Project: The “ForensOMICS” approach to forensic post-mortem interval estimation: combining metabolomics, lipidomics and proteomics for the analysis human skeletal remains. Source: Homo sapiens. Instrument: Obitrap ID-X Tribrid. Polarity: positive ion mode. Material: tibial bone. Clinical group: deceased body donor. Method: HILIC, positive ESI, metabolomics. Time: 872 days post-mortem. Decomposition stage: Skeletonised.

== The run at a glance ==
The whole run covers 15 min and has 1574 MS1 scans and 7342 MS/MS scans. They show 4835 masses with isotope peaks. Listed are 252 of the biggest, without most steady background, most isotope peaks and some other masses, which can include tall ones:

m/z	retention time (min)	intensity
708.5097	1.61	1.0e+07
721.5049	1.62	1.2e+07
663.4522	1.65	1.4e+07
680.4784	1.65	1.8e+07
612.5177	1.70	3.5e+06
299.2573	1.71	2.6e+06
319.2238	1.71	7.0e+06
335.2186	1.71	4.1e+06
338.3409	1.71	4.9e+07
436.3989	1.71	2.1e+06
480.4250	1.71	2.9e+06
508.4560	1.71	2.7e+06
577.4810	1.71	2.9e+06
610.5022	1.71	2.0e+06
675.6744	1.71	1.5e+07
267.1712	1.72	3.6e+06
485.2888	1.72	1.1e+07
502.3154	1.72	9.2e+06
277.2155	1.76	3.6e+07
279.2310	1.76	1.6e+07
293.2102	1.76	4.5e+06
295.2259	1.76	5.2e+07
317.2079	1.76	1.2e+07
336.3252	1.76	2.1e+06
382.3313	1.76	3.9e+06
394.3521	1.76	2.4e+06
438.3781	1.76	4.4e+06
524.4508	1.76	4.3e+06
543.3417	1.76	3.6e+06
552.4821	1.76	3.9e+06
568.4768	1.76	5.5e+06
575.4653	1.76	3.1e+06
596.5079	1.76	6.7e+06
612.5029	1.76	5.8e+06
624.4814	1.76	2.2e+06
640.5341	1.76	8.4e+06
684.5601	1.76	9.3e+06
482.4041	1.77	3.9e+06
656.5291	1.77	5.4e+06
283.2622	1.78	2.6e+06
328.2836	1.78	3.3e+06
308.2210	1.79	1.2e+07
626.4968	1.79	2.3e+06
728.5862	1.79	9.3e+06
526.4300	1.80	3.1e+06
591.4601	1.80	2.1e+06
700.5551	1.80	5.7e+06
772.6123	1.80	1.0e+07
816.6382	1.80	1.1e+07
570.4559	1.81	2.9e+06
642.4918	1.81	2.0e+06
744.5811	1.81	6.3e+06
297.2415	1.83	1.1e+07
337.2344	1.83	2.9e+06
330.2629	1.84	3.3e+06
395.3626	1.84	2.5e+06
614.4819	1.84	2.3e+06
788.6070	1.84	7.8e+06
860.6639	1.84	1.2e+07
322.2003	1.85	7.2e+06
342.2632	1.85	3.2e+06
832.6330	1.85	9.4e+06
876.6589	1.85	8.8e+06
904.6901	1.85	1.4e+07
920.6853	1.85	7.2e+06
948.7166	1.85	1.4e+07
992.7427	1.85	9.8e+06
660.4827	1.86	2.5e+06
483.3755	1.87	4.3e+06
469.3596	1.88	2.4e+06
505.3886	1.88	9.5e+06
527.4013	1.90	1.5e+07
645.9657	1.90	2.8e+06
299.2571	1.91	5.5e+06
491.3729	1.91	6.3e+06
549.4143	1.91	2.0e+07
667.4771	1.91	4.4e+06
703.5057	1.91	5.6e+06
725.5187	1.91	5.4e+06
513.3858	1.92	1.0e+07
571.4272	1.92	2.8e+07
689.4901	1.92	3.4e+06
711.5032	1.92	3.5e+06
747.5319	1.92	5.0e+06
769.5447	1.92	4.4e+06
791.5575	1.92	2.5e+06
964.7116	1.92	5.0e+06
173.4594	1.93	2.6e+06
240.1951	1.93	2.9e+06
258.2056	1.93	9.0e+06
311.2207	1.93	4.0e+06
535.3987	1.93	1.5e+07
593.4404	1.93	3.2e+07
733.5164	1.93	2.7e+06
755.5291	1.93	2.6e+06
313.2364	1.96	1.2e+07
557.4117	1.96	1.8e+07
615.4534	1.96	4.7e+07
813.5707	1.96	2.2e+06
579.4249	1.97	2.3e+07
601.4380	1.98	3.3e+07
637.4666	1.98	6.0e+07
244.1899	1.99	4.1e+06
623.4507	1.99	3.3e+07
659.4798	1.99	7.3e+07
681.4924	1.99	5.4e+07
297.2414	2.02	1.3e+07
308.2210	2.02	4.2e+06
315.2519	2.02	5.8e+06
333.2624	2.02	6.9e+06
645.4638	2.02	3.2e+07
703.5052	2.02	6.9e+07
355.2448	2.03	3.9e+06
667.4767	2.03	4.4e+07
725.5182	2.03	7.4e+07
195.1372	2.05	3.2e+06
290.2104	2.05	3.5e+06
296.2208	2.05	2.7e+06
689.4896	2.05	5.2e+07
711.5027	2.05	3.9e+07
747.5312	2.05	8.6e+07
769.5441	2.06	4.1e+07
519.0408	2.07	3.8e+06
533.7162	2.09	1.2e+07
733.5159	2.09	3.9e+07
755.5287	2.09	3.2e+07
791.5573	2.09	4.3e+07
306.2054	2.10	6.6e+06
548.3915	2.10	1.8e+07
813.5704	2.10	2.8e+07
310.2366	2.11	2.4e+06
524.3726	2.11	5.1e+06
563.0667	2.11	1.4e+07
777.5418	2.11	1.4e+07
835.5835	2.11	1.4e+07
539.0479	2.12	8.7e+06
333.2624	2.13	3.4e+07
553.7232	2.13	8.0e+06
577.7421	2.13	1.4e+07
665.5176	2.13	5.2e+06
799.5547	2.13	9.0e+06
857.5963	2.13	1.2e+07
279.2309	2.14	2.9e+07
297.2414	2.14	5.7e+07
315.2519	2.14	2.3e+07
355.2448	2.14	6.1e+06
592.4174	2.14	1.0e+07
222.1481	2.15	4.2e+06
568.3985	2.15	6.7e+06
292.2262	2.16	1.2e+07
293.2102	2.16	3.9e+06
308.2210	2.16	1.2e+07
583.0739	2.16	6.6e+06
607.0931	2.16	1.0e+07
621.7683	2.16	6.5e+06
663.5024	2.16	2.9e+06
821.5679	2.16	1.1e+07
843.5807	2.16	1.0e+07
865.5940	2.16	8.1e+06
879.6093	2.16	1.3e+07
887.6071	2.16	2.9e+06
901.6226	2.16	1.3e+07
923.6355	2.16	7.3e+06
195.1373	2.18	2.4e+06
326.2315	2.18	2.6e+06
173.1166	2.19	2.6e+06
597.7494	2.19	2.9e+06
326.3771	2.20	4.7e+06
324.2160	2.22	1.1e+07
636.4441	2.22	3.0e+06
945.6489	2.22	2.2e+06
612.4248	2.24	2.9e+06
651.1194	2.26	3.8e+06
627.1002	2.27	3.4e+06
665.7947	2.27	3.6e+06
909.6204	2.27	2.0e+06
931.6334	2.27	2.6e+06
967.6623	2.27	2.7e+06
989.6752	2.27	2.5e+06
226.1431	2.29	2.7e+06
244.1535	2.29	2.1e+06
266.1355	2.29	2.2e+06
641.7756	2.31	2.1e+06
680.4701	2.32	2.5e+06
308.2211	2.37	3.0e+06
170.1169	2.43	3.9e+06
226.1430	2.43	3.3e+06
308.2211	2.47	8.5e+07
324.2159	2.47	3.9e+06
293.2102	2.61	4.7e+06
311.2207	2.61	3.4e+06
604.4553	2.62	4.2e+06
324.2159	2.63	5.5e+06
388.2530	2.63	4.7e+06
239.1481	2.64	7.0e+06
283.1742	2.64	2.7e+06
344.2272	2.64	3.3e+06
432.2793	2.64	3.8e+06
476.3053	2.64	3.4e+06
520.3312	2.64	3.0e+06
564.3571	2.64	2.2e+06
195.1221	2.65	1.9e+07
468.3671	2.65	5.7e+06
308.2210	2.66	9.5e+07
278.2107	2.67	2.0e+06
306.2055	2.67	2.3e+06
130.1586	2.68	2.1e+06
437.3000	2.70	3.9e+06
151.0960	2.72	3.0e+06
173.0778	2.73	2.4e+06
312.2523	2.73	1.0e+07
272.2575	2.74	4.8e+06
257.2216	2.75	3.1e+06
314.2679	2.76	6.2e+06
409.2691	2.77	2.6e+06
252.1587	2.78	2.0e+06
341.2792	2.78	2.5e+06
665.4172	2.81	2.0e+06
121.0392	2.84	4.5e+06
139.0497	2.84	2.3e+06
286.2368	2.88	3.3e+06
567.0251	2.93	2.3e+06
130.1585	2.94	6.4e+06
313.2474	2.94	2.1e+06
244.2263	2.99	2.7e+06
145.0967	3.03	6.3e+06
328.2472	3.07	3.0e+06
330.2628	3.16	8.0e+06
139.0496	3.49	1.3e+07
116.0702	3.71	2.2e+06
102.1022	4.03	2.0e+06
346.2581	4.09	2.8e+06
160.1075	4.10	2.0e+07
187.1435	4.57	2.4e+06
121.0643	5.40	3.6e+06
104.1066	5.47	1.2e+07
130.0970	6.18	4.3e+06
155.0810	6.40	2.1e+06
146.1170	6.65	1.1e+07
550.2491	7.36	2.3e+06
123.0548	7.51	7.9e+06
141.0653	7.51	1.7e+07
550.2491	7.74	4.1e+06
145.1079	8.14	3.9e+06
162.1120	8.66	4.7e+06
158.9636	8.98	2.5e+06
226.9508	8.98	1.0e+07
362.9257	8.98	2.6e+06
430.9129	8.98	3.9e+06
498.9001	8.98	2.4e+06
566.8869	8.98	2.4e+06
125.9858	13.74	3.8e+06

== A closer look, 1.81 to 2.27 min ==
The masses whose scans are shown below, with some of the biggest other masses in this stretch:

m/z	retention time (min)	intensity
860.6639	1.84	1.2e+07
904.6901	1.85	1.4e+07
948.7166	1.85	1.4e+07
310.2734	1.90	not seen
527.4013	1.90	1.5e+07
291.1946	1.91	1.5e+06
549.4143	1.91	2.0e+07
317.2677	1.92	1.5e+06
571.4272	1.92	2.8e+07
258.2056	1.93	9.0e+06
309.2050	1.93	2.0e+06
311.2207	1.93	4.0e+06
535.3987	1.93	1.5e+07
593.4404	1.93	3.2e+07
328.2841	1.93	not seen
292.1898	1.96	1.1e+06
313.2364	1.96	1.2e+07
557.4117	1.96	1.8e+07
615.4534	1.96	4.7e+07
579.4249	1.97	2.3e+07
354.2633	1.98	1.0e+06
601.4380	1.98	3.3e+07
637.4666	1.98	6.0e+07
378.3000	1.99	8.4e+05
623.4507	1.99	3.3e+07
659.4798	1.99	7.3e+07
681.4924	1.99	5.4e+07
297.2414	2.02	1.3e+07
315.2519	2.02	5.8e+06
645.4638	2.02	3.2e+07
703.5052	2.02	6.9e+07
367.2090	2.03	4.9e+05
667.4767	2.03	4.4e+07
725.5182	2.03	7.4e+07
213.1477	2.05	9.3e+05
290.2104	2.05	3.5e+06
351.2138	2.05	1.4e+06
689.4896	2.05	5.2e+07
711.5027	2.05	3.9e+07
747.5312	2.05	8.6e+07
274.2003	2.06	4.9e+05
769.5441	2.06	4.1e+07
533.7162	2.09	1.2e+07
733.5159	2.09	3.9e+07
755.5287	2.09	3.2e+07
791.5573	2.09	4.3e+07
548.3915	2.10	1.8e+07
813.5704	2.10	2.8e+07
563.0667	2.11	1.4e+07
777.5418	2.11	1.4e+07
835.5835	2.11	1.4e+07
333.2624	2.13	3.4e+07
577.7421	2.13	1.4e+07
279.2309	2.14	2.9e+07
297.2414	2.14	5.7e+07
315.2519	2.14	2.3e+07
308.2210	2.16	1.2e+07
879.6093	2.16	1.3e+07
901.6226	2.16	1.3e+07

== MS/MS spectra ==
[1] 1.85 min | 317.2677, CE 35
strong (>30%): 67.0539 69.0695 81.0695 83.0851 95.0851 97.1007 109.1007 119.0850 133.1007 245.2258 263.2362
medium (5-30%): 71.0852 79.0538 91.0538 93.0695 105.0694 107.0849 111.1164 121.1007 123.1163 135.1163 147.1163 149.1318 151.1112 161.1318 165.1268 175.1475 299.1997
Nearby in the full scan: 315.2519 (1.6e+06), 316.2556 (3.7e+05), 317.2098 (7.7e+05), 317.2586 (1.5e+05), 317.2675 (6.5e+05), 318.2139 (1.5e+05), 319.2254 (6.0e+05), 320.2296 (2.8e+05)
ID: Likely 9,10-Dihydroxystearic acid, CCCCCCCCC(O)C(O)CCCCCCCC(=O)O or a close isomer (C18H36O4, [M+H]+). Likely class: Fatty Acyls. The spectrum may be mixed.
Peak formulas, by exact mass:
- 67.0539 C5H7+
- 69.0695 C5H9+
- 71.0852 C5H11+
- 79.0538 C6H7+
- 81.0695 C6H9+
- 83.0851 C6H11+
- 91.0538 C7H7+
- 93.0695 C7H9+
- 95.0851 C7H11+
- 97.1007 C7H13+
- 105.0694 C8H9+
- 107.0849 C8H11+
- 109.1007 C8H13+
- 111.1164 C8H15+
- 119.0850 C9H11+
- 121.1007 C9H13+
- 123.1163 C9H15+
- 133.1007 C10H13+
- 135.1163 C10H15+
- 147.1163 C11H15+
- 149.1318 C11H17+
- 151.1112 C10H15O+
- 161.1318 C12H17+
- 165.1268 C11H17O+
- 245.2258 C18H29+
- 263.2362 C18H31O+

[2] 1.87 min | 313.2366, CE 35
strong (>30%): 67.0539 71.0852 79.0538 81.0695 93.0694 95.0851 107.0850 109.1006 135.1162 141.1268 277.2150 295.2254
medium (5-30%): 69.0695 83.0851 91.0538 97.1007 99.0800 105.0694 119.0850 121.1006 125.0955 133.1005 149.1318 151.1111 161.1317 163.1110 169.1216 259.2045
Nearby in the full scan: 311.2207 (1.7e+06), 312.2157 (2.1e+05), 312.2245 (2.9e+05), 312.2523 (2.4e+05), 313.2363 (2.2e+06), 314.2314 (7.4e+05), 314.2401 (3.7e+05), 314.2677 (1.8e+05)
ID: Composition C18H33O4+; not identified further.
Peak formulas, by exact mass:
- 67.0539 C5H7+
- 69.0695 C5H9+
- 71.0852 C5H11+
- 79.0538 C6H7+
- 81.0695 C6H9+
- 83.0851 C6H11+
- 91.0538 C7H7+
- 93.0694 C7H9+
- 95.0851 C7H11+
- 97.1007 C7H13+
- 99.0800 C6H11O+
- 105.0694 C8H9+
- 107.0850 C8H11+
- 109.1006 C8H13+
- 119.0850 C9H11+
- 121.1006 C9H13+
- 125.0955 C8H13O+
- 133.1005 C10H13+
- 135.1162 C10H15+
- 141.1268 C9H17O+
- 149.1318 C11H17+
- 151.1111 C10H15O+
- 161.1317 C12H17+
- 163.1110 C11H15O+
- 169.1216 C10H17O2+
- 259.2045 C18H27O+
- 277.2150 C18H29O2+
- 295.2254 C18H31O3+

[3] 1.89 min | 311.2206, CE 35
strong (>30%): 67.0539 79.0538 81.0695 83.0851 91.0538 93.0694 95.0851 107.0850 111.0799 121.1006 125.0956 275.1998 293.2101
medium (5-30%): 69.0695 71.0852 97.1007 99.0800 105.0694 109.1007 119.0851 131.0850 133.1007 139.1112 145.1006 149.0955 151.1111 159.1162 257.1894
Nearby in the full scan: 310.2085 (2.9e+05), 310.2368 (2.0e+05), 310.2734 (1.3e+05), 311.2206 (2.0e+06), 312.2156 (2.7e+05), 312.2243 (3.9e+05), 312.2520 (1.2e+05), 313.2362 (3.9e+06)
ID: Composition C18H31O4+; not identified further.
Peak formulas, by exact mass:
- 67.0539 C5H7+
- 69.0695 C5H9+
- 71.0852 C5H11+
- 79.0538 C6H7+
- 81.0695 C6H9+
- 83.0851 C6H11+
- 91.0538 C7H7+
- 93.0694 C7H9+
- 95.0851 C7H11+
- 97.1007 C7H13+
- 99.0800 C6H11O+
- 105.0694 C8H9+
- 107.0850 C8H11+
- 109.1007 C8H13+
- 111.0799 C7H11O+
- 119.0851 C9H11+
- 121.1006 C9H13+
- 125.0956 C8H13O+
- 131.0850 C10H11+
- 133.1007 C10H13+
- 139.1112 C9H15O+
- 145.1006 C11H13+
- 149.0955 C10H13O+
- 151.1111 C10H15O+
- 159.1162 C12H15+
- 257.1894 C18H25O+
- 275.1998 C18H27O2+
- 293.2101 C18H29O3+

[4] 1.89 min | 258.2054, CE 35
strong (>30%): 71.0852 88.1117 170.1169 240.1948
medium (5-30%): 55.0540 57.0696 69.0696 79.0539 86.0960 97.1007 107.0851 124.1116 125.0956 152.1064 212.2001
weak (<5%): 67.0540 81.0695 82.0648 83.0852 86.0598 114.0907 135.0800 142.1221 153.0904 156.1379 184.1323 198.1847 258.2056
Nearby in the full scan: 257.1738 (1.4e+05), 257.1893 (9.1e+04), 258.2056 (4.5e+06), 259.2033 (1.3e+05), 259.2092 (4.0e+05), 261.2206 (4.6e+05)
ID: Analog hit: 3-hydroxynonanoyl amylamine | CCCCCCC(O)CC(=O)NCCCCC | [M+H]+ | delta +13.9793 | +O -H2. 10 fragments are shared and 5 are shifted. Ion C14H28NO3+, neutral C14H27NO3. The formula is firmer than the structure.
Peak formulas, by exact mass:
- 55.0540 C4H7+
- 57.0696 C4H9+
- 69.0696 C5H9+
- 71.0852 C5H11+
- 81.0695 C6H9+
- 86.0598 C4H8NO+
- 88.1117 C5H14N+
- 97.1007 C7H13+
- 114.0907 C6H12NO+
- 135.0800 C9H11O+
- 142.1221 C8H16NO+
- 156.1379 C9H18NO+
- 170.1169 C9H16NO2+
- 184.1323 C10H18NO2+
- 198.1847 C12H24NO+
- 240.1948 C14H26NO2+
- 258.2056 C14H28NO3+ precursor

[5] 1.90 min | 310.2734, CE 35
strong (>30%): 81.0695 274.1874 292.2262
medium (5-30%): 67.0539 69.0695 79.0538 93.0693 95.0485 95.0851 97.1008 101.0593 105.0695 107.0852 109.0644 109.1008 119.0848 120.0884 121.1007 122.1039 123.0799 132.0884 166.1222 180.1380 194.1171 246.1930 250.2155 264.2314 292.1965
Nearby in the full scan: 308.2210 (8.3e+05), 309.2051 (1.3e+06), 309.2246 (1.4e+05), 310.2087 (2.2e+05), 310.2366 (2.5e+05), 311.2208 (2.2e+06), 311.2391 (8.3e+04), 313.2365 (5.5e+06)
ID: Composition C19H36NO2+; not identified further. A better scan would help confirm this.

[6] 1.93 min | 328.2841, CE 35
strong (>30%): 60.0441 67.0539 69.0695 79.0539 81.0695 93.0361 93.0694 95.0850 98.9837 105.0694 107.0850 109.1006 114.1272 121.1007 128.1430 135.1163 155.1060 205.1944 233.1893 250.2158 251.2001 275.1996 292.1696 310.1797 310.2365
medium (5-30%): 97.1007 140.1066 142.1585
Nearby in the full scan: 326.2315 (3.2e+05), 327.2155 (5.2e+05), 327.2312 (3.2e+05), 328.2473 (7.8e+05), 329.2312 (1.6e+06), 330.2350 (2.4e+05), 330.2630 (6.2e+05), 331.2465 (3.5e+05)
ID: Tentative composition C19H38NO3+. A better scan would help confirm this.
Peak formulas, by exact mass:
- 67.0539 C5H7+
- 69.0695 C5H9+
- 79.0539 C6H7+
- 81.0695 C6H9+
- 93.0694 C7H9+
- 95.0850 C7H11+
- 97.1007 C7H13+
- 105.0694 C8H9+
- 107.0850 C8H11+
- 109.1006 C8H13+
- 121.1007 C9H13+
- 135.1163 C10H15+
- 155.1060 C9H15O2+
- 233.1893 C16H25O+
- 250.2158 C16H28NO+
- 251.2001 C16H27O2+

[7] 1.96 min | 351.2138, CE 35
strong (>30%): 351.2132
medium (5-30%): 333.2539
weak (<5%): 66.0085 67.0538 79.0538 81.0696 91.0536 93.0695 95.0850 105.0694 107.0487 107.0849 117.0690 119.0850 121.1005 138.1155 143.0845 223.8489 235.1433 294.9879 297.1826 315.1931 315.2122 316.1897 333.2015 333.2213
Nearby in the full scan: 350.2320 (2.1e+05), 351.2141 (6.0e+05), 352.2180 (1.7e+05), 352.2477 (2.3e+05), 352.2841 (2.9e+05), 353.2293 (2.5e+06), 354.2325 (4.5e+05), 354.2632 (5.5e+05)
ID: Likely formula C18H32O5 ([M+Na]+, ion C18H32NaO5+). This ion alone may not settle the call.
Peak formulas, by exact mass:
- 67.0538 C5H7+
- 79.0538 C6H7+
- 81.0696 C6H9+
- 91.0536 C7H7+
- 93.0695 C7H9+
- 95.0850 C7H11+
- 105.0694 C8H9+
- 107.0487 C7H7O+
- 107.0849 C8H11+
- 117.0690 C9H9+
- 119.0850 C9H11+
- 121.1005 C9H13+
- 143.0845 C11H11+
- 333.2015 C18H30NaO4+
- 351.2132 C18H32NaO5+ precursor

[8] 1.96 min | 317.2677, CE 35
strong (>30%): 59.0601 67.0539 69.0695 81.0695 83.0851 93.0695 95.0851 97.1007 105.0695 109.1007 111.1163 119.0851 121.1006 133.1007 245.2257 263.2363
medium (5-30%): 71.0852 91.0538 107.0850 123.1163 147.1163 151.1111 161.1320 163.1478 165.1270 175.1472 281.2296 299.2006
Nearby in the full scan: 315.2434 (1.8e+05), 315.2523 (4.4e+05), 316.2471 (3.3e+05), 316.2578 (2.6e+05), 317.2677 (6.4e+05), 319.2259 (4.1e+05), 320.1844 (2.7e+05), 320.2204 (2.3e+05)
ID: Likely 9,10-Dihydroxystearic acid, CCCCCCCCC(O)C(O)CCCCCCCC(=O)O or a close isomer (C18H36O4, [M+H]+). Likely class: Fatty Acyls.
Peak formulas, by exact mass:
- 67.0539 C5H7+
- 69.0695 C5H9+
- 71.0852 C5H11+
- 81.0695 C6H9+
- 83.0851 C6H11+
- 91.0538 C7H7+
- 93.0695 C7H9+
- 95.0851 C7H11+
- 97.1007 C7H13+
- 105.0695 C8H9+
- 107.0850 C8H11+
- 109.1007 C8H13+
- 111.1163 C8H15+
- 119.0851 C9H11+
- 121.1006 C9H13+
- 123.1163 C9H15+
- 133.1007 C10H13+
- 147.1163 C11H15+
- 151.1111 C10H15O+
- 161.1320 C12H17+
- 163.1478 C12H19+
- 165.1270 C11H17O+
- 245.2257 C18H29+
- 263.2363 C18H31O+

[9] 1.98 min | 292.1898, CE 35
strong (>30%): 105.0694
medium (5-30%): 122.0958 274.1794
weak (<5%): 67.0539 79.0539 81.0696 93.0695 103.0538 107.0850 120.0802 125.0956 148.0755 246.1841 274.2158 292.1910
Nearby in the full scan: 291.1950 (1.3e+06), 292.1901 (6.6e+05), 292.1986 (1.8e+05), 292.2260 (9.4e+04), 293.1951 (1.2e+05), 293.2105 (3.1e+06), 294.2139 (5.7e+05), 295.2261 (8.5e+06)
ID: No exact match. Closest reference: 3-hydroxypentanoyl phenethylamine, CCC(O)CC(=O)NCCc1ccccc1 ([M+H]+ 222.1489), shifted by +70.0419 (+C4H6O). (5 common, 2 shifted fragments) That gives C17H25NO3 ([M+H]+). Treat the relationship as a lead only.
Peak formulas, by exact mass:
- 79.0539 C6H7+
- 103.0538 C8H7+
- 105.0694 C8H9+
- 122.0958 C8H12N+
- 125.0956 C8H13O+
- 148.0755 C9H10NO+
- 274.1794 C17H24NO2+
- 292.1910 C17H26NO3+ precursor

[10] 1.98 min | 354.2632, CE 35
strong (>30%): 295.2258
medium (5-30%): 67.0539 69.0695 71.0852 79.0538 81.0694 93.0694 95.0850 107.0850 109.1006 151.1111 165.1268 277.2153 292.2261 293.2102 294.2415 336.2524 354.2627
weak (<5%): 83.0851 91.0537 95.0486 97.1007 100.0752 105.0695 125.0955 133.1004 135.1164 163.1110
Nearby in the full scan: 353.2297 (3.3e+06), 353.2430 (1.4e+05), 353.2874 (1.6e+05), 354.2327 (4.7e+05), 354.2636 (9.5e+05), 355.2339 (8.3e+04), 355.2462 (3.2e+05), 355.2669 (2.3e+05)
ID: Composition C20H36NO4+; not identified further.
Peak formulas, by exact mass:
- 67.0539 C5H7+
- 69.0695 C5H9+
- 71.0852 C5H11+
- 79.0538 C6H7+
- 81.0694 C6H9+
- 91.0537 C7H7+
- 93.0694 C7H9+
- 95.0486 C6H7O+
- 95.0850 C7H11+
- 97.1007 C7H13+
- 100.0752 C5H10NO+
- 107.0850 C8H11+
- 109.1006 C8H13+
- 151.1111 C10H15O+
- 165.1268 C11H17O+
- 277.2153 C18H29O2+
- 292.2261 C18H30NO2+
- 293.2102 C18H29O3+
- 294.2415 C18H32NO2+
- 295.2258 C18H31O3+
- 336.2524 C20H34NO3+
- 354.2627 C20H36NO4+ precursor

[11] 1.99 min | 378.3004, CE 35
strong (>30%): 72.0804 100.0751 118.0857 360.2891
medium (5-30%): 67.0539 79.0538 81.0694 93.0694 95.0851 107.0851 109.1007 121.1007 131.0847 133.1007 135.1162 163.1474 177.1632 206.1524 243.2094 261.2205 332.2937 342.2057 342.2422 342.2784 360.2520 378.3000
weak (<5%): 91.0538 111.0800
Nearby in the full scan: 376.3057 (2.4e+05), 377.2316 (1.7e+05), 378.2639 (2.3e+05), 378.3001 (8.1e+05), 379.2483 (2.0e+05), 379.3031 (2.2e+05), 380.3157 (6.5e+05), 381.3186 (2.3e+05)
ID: Composition C23H40NO3+; not identified further. Likely class: Carboxylic acids and derivatives.
Peak formulas, by exact mass:
- 67.0539 C5H7+
- 72.0804 C4H10N+
- 79.0538 C6H7+
- 81.0694 C6H9+
- 91.0538 C7H7+
- 93.0694 C7H9+
- 95.0851 C7H11+
- 100.0751 C5H10NO+
- 107.0851 C8H11+
- 109.1007 C8H13+
- 111.0800 C7H11O+
- 118.0857 C5H12NO2+
- 121.1007 C9H13+
- 131.0847 C10H11+
- 133.1007 C10H13+
- 135.1162 C10H15+
- 163.1474 C12H19+
- 177.1632 C13H21+
- 206.1524 C13H20NO+
- 243.2094 C18H27+
- 261.2205 C18H29O+
- 332.2937 C22H38NO+
- 342.2784 C23H36NO+
- 360.2891 C23H38NO2+
- 378.3000 C23H40NO3+ precursor

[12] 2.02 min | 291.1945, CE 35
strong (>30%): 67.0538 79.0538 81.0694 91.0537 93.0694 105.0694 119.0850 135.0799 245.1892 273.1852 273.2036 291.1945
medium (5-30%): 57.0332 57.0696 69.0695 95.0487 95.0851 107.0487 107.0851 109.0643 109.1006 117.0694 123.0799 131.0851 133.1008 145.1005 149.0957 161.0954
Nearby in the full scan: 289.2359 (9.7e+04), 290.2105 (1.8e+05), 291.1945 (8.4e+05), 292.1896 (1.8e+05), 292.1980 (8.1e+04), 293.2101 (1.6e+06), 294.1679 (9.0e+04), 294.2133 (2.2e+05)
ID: Composition C18H27O3+; not identified further.
Peak formulas, by exact mass:
- 57.0332 C3H5O+
- 57.0696 C4H9+
- 67.0538 C5H7+
- 69.0695 C5H9+
- 79.0538 C6H7+
- 81.0694 C6H9+
- 91.0537 C7H7+
- 93.0694 C7H9+
- 95.0487 C6H7O+
- 95.0851 C7H11+
- 105.0694 C8H9+
- 107.0487 C7H7O+
- 107.0851 C8H11+
- 109.0643 C7H9O+
- 109.1006 C8H13+
- 117.0694 C9H9+
- 119.0850 C9H11+
- 123.0799 C8H11O+
- 131.0851 C10H11+
- 133.1008 C10H13+
- 135.0799 C9H11O+
- 145.1005 C11H13+
- 149.0957 C10H13O+
- 161.0954 C11H13O+
- 245.1892 C17H25O+
- 291.1945 C18H27O3+ precursor

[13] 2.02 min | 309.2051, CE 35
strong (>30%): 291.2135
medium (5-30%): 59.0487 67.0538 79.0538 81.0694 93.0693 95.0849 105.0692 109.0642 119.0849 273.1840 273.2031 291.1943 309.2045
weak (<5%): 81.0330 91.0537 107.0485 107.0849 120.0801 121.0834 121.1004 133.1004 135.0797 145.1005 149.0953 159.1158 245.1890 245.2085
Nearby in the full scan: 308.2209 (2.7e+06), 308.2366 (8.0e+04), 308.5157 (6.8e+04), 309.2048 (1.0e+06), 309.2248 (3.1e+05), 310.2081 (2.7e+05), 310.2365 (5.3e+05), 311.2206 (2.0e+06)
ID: Composition C18H29O4+; not identified further. Much of the strong signal is not assigned to this ion.

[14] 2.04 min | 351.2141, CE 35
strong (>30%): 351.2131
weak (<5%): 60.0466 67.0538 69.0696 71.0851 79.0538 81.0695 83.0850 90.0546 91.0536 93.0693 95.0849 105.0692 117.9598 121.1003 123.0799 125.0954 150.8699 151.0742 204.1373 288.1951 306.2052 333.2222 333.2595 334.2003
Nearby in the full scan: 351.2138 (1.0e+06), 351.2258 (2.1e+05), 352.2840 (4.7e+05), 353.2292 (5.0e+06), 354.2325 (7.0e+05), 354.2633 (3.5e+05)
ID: Tentative composition C20H31O5+. A better scan would help confirm this.
Peak formulas, by exact mass:
- 67.0538 C5H7+
- 69.0696 C5H9+
- 71.0851 C5H11+
- 79.0538 C6H7+
- 81.0695 C6H9+
- 83.0850 C6H11+
- 91.0536 C7H7+
- 93.0693 C7H9+
- 95.0849 C7H11+
- 105.0692 C8H9+
- 121.1003 C9H13+
- 123.0799 C8H11O+
- 125.0954 C8H13O+
- 151.0742 C9H11O2+
- 351.2131 C20H31O5+ precursor

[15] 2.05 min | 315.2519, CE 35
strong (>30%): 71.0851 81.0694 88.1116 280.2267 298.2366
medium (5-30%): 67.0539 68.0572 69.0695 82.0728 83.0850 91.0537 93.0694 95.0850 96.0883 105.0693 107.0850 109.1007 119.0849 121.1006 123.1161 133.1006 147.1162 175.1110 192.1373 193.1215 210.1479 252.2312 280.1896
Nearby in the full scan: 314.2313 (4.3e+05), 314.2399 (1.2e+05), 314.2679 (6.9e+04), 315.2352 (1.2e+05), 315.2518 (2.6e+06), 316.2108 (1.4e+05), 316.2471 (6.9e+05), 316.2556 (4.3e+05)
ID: Composition C18H35O4+; not identified further. This ion alone may not settle the call. Much of the strong signal is not assigned to this ion.

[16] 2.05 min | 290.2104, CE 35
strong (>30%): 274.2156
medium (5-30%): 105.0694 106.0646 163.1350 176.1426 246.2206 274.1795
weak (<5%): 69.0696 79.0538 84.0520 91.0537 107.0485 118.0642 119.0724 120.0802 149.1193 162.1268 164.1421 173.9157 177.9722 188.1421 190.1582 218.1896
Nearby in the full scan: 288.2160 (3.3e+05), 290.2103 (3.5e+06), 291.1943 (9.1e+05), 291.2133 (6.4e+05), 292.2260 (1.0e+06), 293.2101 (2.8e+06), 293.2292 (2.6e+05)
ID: Composition C18H28NO2+; not identified further.

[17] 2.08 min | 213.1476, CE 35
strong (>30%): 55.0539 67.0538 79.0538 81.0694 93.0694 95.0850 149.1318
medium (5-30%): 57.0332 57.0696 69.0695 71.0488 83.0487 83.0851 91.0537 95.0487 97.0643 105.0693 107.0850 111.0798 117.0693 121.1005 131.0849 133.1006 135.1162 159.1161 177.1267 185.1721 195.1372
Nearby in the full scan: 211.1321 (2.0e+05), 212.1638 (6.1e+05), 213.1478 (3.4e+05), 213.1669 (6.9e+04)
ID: Composition C12H21O3+; not identified further.
Peak formulas, by exact mass:
- 55.0539 C4H7+
- 57.0332 C3H5O+
- 57.0696 C4H9+
- 67.0538 C5H7+
- 69.0695 C5H9+
- 71.0488 C4H7O+
- 79.0538 C6H7+
- 81.0694 C6H9+
- 83.0487 C5H7O+
- 83.0851 C6H11+
- 91.0537 C7H7+
- 93.0694 C7H9+
- 95.0487 C6H7O+
- 95.0850 C7H11+
- 97.0643 C6H9O+
- 105.0693 C8H9+
- 107.0850 C8H11+
- 111.0798 C7H11O+
- 117.0693 C9H9+
- 121.1005 C9H13+
- 131.0849 C10H11+
- 133.1006 C10H13+
- 135.1162 C10H15+
- 149.1318 C11H17+
- 159.1161 C12H15+
- 177.1267 C12H17O+
- 195.1372 C12H19O2+

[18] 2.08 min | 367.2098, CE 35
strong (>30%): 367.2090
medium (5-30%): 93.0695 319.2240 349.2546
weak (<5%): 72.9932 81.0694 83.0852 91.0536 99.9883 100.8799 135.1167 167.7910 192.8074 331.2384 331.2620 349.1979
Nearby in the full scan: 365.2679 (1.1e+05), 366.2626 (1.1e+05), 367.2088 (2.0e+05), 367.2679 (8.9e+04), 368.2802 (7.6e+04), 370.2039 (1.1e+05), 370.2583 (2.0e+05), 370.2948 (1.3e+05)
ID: Tentative composition C20H31O6+. A better scan would help confirm this.

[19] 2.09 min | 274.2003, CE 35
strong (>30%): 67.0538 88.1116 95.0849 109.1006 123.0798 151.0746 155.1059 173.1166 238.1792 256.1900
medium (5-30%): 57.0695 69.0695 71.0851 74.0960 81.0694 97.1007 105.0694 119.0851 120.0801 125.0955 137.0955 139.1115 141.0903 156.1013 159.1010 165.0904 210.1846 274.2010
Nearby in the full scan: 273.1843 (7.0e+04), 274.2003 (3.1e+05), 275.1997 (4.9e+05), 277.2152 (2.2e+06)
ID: Composition C14H28NO4+; not identified further.
Peak formulas, by exact mass:
- 57.0695 C4H9+
- 67.0538 C5H7+
- 69.0695 C5H9+
- 71.0851 C5H11+
- 74.0960 C4H12N+
- 81.0694 C6H9+
- 88.1116 C5H14N+
- 95.0849 C7H11+
- 97.1007 C7H13+
- 105.0694 C8H9+
- 109.1006 C8H13+
- 119.0851 C9H11+
- 120.0801 C8H10N+
- 123.0798 C8H11O+
- 125.0955 C8H13O+
- 137.0955 C9H13O+
- 139.1115 C9H15O+
- 141.0903 C8H13O2+
- 155.1059 C9H15O2+
- 156.1013 C8H14NO2+
- 159.1010 C8H15O3+
- 173.1166 C9H17O3+
- 210.1846 C13H24NO+
- 238.1792 C14H24NO2+
- 256.1900 C14H26NO3+
- 274.2010 C14H28NO4+ precursor

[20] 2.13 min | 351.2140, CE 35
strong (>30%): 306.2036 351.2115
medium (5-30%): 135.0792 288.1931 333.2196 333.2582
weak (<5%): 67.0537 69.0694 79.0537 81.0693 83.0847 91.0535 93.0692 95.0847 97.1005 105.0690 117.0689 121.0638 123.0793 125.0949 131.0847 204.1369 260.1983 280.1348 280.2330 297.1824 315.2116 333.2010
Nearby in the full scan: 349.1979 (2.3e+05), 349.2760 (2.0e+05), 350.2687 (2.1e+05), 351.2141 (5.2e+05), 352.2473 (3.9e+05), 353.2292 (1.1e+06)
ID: No annotation.

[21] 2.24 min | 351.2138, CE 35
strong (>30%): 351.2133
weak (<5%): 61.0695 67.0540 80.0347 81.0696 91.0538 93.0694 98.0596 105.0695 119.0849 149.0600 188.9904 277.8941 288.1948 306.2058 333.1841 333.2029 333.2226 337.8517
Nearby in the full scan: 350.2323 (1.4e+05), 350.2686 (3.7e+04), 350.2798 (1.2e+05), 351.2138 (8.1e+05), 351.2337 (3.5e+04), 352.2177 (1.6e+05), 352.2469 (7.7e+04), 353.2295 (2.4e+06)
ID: Tentative composition C18H32NaO5+. This ion alone may not settle the call.

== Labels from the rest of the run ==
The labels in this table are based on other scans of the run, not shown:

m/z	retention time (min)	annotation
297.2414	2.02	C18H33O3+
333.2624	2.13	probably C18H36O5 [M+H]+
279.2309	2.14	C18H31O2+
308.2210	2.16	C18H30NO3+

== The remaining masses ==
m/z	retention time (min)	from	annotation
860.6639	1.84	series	likely a PEG-type polymer or detergent, in a series 44.026 Da apart in neutral mass
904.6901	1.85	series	likely a PEG-type polymer or detergent, in a series 44.026 Da apart in neutral mass
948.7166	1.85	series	likely a PEG-type polymer or detergent, in a series 44.026 Da apart in neutral mass
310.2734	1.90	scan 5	probably C19H36NO2+ (not in the survey scan, so doubtful)
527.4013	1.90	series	likely a PEG-type polymer or detergent, in a series 44.026 Da apart in neutral mass
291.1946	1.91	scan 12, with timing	C18H27O3+, probably an in-source fragment of the molecule that gives 309.2050 (C18H29O4+)
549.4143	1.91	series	likely a PEG-type polymer or detergent, in a series 44.026 Da apart in neutral mass
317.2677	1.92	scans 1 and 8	likely 9,10-Dihydroxystearic acid or an isomer, C18H36O4 [M+H]+ (the spectrum may be mixed)
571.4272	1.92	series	likely a PEG-type polymer or detergent, in a series 44.026 Da apart in neutral mass
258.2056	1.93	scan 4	probably C14H27NO3 [M+H]+
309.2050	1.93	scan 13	probably C18H29O4+ (the spectrum may be mixed)
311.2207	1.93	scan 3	C18H31O4+, in a PEG-type series, so probably a contaminant
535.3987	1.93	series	likely a PEG-type polymer or detergent, in a series 44.026 Da apart in neutral mass
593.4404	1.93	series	likely a PEG-type polymer or detergent, in a series 44.026 Da apart in neutral mass
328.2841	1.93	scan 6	tentatively C19H38NO3+ (not in the survey scan, so doubtful)
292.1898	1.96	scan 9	probably C17H25NO3 [M+H]+
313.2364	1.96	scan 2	C18H33O4+
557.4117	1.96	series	likely a PEG-type polymer or detergent, in a series 44.026 Da apart in neutral mass
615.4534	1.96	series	likely a PEG-type polymer or detergent, in a series 44.026 Da apart in neutral mass
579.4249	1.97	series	likely a PEG-type polymer or detergent, in a series 44.026 Da apart in neutral mass
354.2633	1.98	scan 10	C20H36NO4+
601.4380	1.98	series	likely a PEG-type polymer or detergent, in a series 44.026 Da apart in neutral mass
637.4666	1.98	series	likely a PEG-type polymer or detergent, in a series 44.026 Da apart in neutral mass
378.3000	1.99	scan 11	C23H40NO3+
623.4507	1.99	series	likely a PEG-type polymer or detergent, in a series 44.026 Da apart in neutral mass
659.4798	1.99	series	likely a PEG-type polymer or detergent, in a series 44.026 Da apart in neutral mass
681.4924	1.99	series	likely a PEG-type polymer or detergent, in a series 44.026 Da apart in neutral mass
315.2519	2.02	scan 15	probably C18H35O4+ (the spectrum may be mixed)
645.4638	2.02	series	likely a PEG-type polymer or detergent, in a series 44.026 Da apart in neutral mass
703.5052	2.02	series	likely a PEG-type polymer or detergent, in a series 44.026 Da apart in neutral mass
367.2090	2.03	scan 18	tentatively C20H31O6+
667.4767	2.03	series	likely a PEG-type polymer or detergent, in a series 44.026 Da apart in neutral mass
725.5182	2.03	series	likely a PEG-type polymer or detergent, in a series 44.026 Da apart in neutral mass
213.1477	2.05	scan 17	C12H21O3+
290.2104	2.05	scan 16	probably C18H28NO2+
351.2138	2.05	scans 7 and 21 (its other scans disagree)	probably C18H32O5 [M+Na]+
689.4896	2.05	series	likely a PEG-type polymer or detergent, in a series 44.026 Da apart in neutral mass
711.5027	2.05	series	likely a PEG-type polymer or detergent, in a series 44.026 Da apart in neutral mass
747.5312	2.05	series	likely a PEG-type polymer or detergent, in a series 44.026 Da apart in neutral mass
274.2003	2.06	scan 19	C14H28NO4+
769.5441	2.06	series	likely a PEG-type polymer or detergent, in a series 44.026 Da apart in neutral mass
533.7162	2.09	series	likely a PEG-type polymer or detergent, in a series 44.026 Da apart in neutral mass
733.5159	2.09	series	likely a PEG-type polymer or detergent, in a series 44.026 Da apart in neutral mass
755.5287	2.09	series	likely a PEG-type polymer or detergent, in a series 44.026 Da apart in neutral mass
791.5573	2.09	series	likely a PEG-type polymer or detergent, in a series 44.026 Da apart in neutral mass
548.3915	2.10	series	likely a PEG-type polymer or detergent, in a series 44.026 Da apart in neutral mass
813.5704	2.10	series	likely a PEG-type polymer or detergent, in a series 44.026 Da apart in neutral mass
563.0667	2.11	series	likely a PEG-type polymer or detergent, in a series 44.026 Da apart in neutral mass
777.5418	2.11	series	likely a PEG-type polymer or detergent, in a series 44.026 Da apart in neutral mass
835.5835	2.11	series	likely a PEG-type polymer or detergent, in a series 44.026 Da apart in neutral mass
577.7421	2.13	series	likely a PEG-type polymer or detergent, in a series 44.026 Da apart in neutral mass
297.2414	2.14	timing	probably [M+H-2H2O]+ of the molecule that gives 333.2624 (C18H36O5)
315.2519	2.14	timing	probably [M+H-H2O]+ of the molecule that gives 333.2624 (C18H36O5)
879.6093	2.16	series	likely a PEG-type polymer or detergent, in a series 44.026 Da apart in neutral mass
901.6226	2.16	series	likely a PEG-type polymer or detergent, in a series 44.026 Da apart in neutral mass

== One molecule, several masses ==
- At 2.13 min, 3 masses probably come from one molecule, C18H36O5: 333.2624 [M+H]+, 315.2519 [M+H-H2O]+ and 297.2414 [M+H-2H2O]+.